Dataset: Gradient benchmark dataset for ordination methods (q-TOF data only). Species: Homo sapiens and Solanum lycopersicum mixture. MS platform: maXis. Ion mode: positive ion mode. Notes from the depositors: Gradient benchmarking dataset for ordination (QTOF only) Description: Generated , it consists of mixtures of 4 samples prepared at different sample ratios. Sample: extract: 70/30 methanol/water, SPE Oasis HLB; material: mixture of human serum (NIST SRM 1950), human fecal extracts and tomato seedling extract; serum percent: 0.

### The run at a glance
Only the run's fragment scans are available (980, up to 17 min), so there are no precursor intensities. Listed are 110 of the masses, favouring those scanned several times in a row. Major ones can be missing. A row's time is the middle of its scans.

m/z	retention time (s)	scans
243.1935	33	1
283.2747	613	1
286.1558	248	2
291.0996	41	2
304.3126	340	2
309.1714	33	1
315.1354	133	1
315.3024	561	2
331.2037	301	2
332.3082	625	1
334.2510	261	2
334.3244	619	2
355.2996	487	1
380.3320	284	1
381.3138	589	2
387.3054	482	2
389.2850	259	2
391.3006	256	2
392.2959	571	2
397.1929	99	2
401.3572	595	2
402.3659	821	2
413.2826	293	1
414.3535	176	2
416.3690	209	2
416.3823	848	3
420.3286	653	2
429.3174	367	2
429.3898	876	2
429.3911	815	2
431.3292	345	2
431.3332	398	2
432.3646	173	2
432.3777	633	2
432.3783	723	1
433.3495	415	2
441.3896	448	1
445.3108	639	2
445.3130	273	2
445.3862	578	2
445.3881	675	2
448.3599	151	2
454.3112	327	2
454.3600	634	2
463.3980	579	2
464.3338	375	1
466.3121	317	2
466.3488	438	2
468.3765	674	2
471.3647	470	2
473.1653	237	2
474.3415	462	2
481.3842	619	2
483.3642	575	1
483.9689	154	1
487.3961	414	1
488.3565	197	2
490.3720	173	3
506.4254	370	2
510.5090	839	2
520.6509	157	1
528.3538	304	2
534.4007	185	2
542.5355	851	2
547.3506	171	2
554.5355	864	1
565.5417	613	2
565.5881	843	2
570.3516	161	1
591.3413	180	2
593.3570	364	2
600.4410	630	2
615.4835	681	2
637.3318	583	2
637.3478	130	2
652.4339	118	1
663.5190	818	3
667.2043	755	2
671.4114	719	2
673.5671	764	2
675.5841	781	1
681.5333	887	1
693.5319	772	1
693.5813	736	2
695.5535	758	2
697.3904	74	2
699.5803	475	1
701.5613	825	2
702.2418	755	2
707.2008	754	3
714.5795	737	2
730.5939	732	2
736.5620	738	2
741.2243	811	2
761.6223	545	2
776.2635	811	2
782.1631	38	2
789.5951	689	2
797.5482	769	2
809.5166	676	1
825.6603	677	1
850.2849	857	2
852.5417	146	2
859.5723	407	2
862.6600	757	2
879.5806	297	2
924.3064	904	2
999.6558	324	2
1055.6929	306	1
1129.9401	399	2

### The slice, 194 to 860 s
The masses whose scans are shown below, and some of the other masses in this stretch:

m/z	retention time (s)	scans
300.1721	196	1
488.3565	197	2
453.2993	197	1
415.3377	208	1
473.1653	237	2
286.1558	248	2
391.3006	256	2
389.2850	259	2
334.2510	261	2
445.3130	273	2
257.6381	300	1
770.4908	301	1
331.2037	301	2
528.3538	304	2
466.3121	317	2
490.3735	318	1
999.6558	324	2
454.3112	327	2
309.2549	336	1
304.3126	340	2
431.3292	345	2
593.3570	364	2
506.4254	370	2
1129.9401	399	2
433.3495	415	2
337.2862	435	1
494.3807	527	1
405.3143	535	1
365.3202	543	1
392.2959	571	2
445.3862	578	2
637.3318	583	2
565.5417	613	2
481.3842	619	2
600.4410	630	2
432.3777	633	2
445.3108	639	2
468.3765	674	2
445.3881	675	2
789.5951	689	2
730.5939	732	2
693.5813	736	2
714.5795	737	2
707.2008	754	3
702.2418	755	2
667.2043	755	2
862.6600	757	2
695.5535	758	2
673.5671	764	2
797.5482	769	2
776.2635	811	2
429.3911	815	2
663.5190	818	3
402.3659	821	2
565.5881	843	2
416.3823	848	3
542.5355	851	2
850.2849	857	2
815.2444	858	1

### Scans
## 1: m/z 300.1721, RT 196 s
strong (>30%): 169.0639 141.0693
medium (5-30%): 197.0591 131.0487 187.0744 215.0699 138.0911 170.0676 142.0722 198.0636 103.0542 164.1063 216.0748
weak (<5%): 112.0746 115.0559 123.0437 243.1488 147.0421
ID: Tentative composition C20H23NNa+. This ion alone may not settle the call. Some main peaks are unassigned, so the spectrum may be mixed.

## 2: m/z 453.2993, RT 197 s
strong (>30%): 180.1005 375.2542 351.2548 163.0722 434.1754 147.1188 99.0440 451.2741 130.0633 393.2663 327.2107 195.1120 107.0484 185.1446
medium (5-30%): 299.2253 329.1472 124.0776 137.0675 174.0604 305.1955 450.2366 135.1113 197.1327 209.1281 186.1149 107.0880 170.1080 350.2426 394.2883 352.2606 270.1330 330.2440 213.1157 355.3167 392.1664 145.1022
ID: Tentative composition C27H42NaO4+. This ion alone may not settle the call.

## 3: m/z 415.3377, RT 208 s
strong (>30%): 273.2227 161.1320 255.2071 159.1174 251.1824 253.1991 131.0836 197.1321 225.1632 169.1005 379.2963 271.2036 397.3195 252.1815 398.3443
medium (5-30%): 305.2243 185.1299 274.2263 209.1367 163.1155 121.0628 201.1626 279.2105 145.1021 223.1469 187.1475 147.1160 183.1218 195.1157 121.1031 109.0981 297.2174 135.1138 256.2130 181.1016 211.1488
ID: Tentatively Solasodine, CC1CCC2(NC1)OC1CC3C4CC=C5CC(O)CCC5(C)C4CCC3(C)C1C2C or a related isomer (C27H43NO2, [M+H]+). What was isolated is the M+1 isotope of that ion.

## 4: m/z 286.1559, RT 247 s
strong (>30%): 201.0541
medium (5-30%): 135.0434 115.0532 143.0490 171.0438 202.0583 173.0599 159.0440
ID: Tentative composition C16H20N3O2+.
Fragment ions: 115.0532 C9H7+; 135.0434 C8H7O2+; 143.0490 C10H7O+; 159.0440 C10H7O2+; 171.0438 C11H7O2+; 173.0599 C11H9O2+

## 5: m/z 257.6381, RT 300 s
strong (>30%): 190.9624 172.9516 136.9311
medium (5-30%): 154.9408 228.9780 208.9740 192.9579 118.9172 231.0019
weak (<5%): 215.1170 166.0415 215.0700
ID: Reads as inorganic or metal-containing ion.

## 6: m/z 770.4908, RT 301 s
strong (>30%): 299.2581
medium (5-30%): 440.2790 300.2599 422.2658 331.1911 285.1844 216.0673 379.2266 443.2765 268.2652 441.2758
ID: Tentative composition C41H73NO10P+.
Fragment ions: 216.0673 C12H10NO3+; 268.2652 C17H34NO+; 299.2581 C18H35O3+; 440.2790 C20H43NO7P+; 441.2758 C24H42O5P+

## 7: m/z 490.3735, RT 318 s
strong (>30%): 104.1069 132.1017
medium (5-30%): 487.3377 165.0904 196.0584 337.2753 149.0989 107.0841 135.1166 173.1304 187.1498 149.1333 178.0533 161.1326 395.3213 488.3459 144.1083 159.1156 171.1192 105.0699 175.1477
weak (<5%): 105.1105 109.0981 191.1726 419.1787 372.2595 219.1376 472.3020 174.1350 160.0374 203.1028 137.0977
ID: [M+H]+ of C26H51NO7; probably LDGCC 16:0, CCCCCCCCCCCCCCCC(=O)OCC(O)COC(OCC[N+](C)(C)C)C(=O)[O-] or a near isomer.
Chance of each structure: LDGCC 16:0, CCCCCCCCCCCCCCCC(=O)OCC(O)COC(OCC[N+](C)(C)C)C(=O)[O-] as [M+H]+, p=15%; LDGCC 16:0, CCCCCCCCCCCCCCCC(=O)OCC(O)COC(OCC[N+](C)(C)C)C(=O)O as [M]+, p=5%; something else, p=80%
Fragment ions: 104.1069 C5H14NO+; 105.0699 C8H9+; 107.0841 C8H11+; 132.1017 C6H14NO2+; 135.1166 C10H15+; 137.0977 C9H13O+; 149.1333 C11H17+; 159.1156 C12H15+; 161.1326 C12H17+; 165.0904 C10H13O2+; 173.1304 C13H17+; 175.1477 C13H19+; 187.1498 C14H19+; 196.0584 C9H10NO4+; 219.1376 C14H19O2+

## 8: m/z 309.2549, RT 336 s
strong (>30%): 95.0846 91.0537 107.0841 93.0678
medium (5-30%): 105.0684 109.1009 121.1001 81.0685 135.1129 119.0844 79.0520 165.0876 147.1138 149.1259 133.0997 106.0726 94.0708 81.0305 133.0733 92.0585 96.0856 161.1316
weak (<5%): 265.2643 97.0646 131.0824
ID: Tentative composition C21H34Na+. This ion alone may not settle the call.
Fragment ions: 91.0537 C7H7+; 109.1009 C8H13+

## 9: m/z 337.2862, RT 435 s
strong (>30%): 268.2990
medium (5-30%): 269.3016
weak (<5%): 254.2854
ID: Tentative composition C23H38Na+. This ion alone may not settle the call. Some main peaks are unassigned, so the spectrum may be mixed.

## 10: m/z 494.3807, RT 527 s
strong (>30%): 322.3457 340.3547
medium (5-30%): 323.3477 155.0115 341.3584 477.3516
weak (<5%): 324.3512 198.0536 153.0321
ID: Tentative composition C29H52NO5+. This ion alone may not settle the call.
Fragment ions: 322.3457 C22H44N+; 340.3547 C22H46NO+; 477.3516 C29H49O5+ loss of NH3

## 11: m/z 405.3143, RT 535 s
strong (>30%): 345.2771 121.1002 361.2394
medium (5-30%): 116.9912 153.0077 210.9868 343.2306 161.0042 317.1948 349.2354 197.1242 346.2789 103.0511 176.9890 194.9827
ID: Tentative composition C27H42NaO+. This ion alone may not settle the call.

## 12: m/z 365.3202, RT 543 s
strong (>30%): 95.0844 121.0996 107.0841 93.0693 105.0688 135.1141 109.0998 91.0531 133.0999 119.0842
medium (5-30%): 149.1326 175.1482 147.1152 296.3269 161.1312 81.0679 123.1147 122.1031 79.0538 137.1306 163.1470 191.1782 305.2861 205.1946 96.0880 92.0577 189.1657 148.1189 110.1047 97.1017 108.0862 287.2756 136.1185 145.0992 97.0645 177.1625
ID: Tentative composition C27H41+. This ion alone may not settle the call.
Fragment ions: 79.0538 C6H7+; 91.0531 C7H7+; 93.0693 C7H9+; 95.0844 C7H11+; 97.1017 C7H13+; 105.0688 C8H9+; 107.0841 C8H11+; 109.0998 C8H13+; 119.0842 C9H11+; 121.0996 C9H13+; 133.0999 C10H13+; 137.1306 C10H17+; 145.0992 C11H13+; 147.1152 C11H15+; 149.1326 C11H17+; 161.1312 C12H17+; 163.1470 C12H19+; 175.1482 C13H19+; 177.1625 C13H21+; 189.1657 C14H21+; 191.1782 C14H23+; 205.1946 C15H25+; 287.2756 C21H35+ loss of C6H6

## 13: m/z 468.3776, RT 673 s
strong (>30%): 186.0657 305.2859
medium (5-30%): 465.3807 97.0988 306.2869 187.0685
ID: Tentative composition C29H51NNaO2+. This ion alone may not settle the call.
Fragment ions: 305.2859 C21H37O+

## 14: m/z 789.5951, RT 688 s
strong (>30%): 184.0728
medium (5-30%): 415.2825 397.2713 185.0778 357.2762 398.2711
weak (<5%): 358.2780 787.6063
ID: Tentative composition C46H82N2O6P+. A better scan would help confirm this.
Fragment ions: 184.0728 C5H15NO4P+; 398.2711 C25H36NO3+

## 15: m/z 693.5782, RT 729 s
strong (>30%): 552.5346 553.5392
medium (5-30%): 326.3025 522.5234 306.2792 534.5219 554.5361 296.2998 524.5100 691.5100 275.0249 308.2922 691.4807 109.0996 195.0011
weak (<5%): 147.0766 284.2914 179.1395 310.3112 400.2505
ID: Reads as inorganic or metal-containing ion.

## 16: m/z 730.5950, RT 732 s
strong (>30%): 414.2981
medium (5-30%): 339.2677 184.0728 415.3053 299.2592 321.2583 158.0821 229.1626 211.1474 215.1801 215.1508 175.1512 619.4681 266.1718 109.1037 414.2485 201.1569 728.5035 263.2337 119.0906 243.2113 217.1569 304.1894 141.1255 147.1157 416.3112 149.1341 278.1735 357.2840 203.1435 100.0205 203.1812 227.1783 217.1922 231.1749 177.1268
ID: Tentative composition C45H80NO6+.
Chance of each structure for C45H79NO6 [M+H]+: CCCCCCCCCCCCCCCCCCC(=O)OC1CCC2(C)C(CCC3C2CC(O)C2(C)C(C(C)CCC(=O)NCC(=O)O)CCC32)C1, p=29%; something else, p=71%
Fragment ions: 141.1255 C9H17O+; 147.1157 C11H15+; 149.1341 C11H17+; 158.0821 C7H12NO3+; 177.1268 C12H17O+; 203.1435 C14H19O+; 203.1812 C15H23+; 211.1474 C16H19+; 215.1801 C16H23+; 217.1569 C15H21O+; 227.1783 C17H23+; 231.1749 C16H23O+; 243.2113 C18H27+; 263.2337 C18H31O+; 278.1735 C16H24NO3+; 299.2592 C18H35O3+; 304.1894 C18H26NO3+; 321.2583 C24H33+; 339.2677 C24H35O+; 414.2981 C26H40NO3+; 415.3053 C23H43O6+

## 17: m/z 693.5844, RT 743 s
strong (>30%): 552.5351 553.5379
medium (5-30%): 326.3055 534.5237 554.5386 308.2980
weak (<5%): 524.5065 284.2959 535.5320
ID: Reads as inorganic or metal-containing ion.

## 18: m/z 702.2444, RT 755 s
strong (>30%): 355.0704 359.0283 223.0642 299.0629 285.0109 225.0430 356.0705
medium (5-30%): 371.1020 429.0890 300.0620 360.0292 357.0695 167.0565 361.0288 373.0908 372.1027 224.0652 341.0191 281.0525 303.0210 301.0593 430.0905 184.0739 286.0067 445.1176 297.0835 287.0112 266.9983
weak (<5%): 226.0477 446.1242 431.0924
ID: Reads as siloxane background ion.

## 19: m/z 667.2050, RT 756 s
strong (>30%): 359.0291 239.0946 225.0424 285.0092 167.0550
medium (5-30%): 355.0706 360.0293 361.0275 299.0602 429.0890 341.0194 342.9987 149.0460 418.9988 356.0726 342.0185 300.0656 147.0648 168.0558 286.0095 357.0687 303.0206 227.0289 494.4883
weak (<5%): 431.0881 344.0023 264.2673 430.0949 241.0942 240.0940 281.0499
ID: Reads as siloxane background ion.

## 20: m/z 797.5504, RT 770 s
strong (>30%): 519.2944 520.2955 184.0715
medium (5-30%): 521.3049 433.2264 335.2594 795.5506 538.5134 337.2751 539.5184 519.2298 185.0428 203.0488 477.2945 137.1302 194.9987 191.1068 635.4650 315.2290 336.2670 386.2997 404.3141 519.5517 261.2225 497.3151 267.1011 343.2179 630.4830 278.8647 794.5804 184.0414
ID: Tentative composition C41H79N2NaO9P+. This spectrum alone may not be enough to confirm it.
Fragment ions: 191.1068 C12H15O2+; 261.2225 C18H29O+; 519.5517 C36H71O+

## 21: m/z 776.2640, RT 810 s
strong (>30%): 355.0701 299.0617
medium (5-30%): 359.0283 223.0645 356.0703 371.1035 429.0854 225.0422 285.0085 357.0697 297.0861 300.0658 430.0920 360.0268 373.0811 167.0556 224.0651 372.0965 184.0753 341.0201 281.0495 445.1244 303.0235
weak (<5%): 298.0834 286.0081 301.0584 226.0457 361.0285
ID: Reads as siloxane background ion.

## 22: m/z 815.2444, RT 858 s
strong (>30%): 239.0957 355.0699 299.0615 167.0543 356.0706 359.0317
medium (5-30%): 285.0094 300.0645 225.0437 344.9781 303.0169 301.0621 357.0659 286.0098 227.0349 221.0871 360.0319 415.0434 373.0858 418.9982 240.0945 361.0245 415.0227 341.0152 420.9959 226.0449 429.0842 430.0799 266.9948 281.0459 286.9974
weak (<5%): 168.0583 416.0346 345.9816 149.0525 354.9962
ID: Reads as siloxane background ion.

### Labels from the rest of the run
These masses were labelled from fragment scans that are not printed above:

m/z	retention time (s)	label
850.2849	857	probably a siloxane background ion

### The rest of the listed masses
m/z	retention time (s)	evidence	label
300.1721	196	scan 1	tentatively C20H23NNa+ (the spectrum may be mixed)
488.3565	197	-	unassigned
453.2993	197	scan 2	tentatively C27H42NaO4+
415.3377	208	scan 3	perhaps an isotope peak of C27H44NO2+
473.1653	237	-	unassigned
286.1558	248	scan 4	tentatively C16H20N3O2+
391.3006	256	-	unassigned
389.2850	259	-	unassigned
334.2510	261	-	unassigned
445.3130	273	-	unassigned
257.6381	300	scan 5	probably an inorganic or metal-containing ion
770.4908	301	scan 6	tentatively C41H73NO10P+
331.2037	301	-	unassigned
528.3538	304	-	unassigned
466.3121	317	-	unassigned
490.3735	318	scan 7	likely LDGCC 16:0 or an isomer, C26H51NO7 [M+H]+
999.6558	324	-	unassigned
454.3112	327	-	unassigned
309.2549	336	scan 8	tentatively C21H34Na+
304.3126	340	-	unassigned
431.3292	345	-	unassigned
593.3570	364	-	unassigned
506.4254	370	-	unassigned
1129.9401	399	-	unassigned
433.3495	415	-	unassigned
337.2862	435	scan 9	tentatively C23H38Na+ (the spectrum may be mixed)
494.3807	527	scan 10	tentatively C29H52NO5+
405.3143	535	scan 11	tentatively C27H42NaO+
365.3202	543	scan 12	tentatively C27H41+
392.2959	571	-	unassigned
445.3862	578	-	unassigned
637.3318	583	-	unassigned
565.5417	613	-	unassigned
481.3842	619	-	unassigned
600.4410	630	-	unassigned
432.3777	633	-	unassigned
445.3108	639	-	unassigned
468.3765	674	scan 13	tentatively C29H51NNaO2+
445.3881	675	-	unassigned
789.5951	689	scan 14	tentatively C46H82N2O6P+
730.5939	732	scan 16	tentatively C45H80NO6+
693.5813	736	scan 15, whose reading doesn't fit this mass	unassigned
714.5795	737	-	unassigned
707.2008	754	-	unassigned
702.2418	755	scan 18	probably a siloxane background ion
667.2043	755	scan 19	probably a siloxane background ion
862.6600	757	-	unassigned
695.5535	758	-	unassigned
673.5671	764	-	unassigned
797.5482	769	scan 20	tentatively C41H79N2NaO9P+
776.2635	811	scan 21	probably a siloxane background ion
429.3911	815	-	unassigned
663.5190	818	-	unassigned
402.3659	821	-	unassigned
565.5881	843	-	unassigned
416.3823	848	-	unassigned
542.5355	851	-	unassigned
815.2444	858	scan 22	probably a siloxane background ion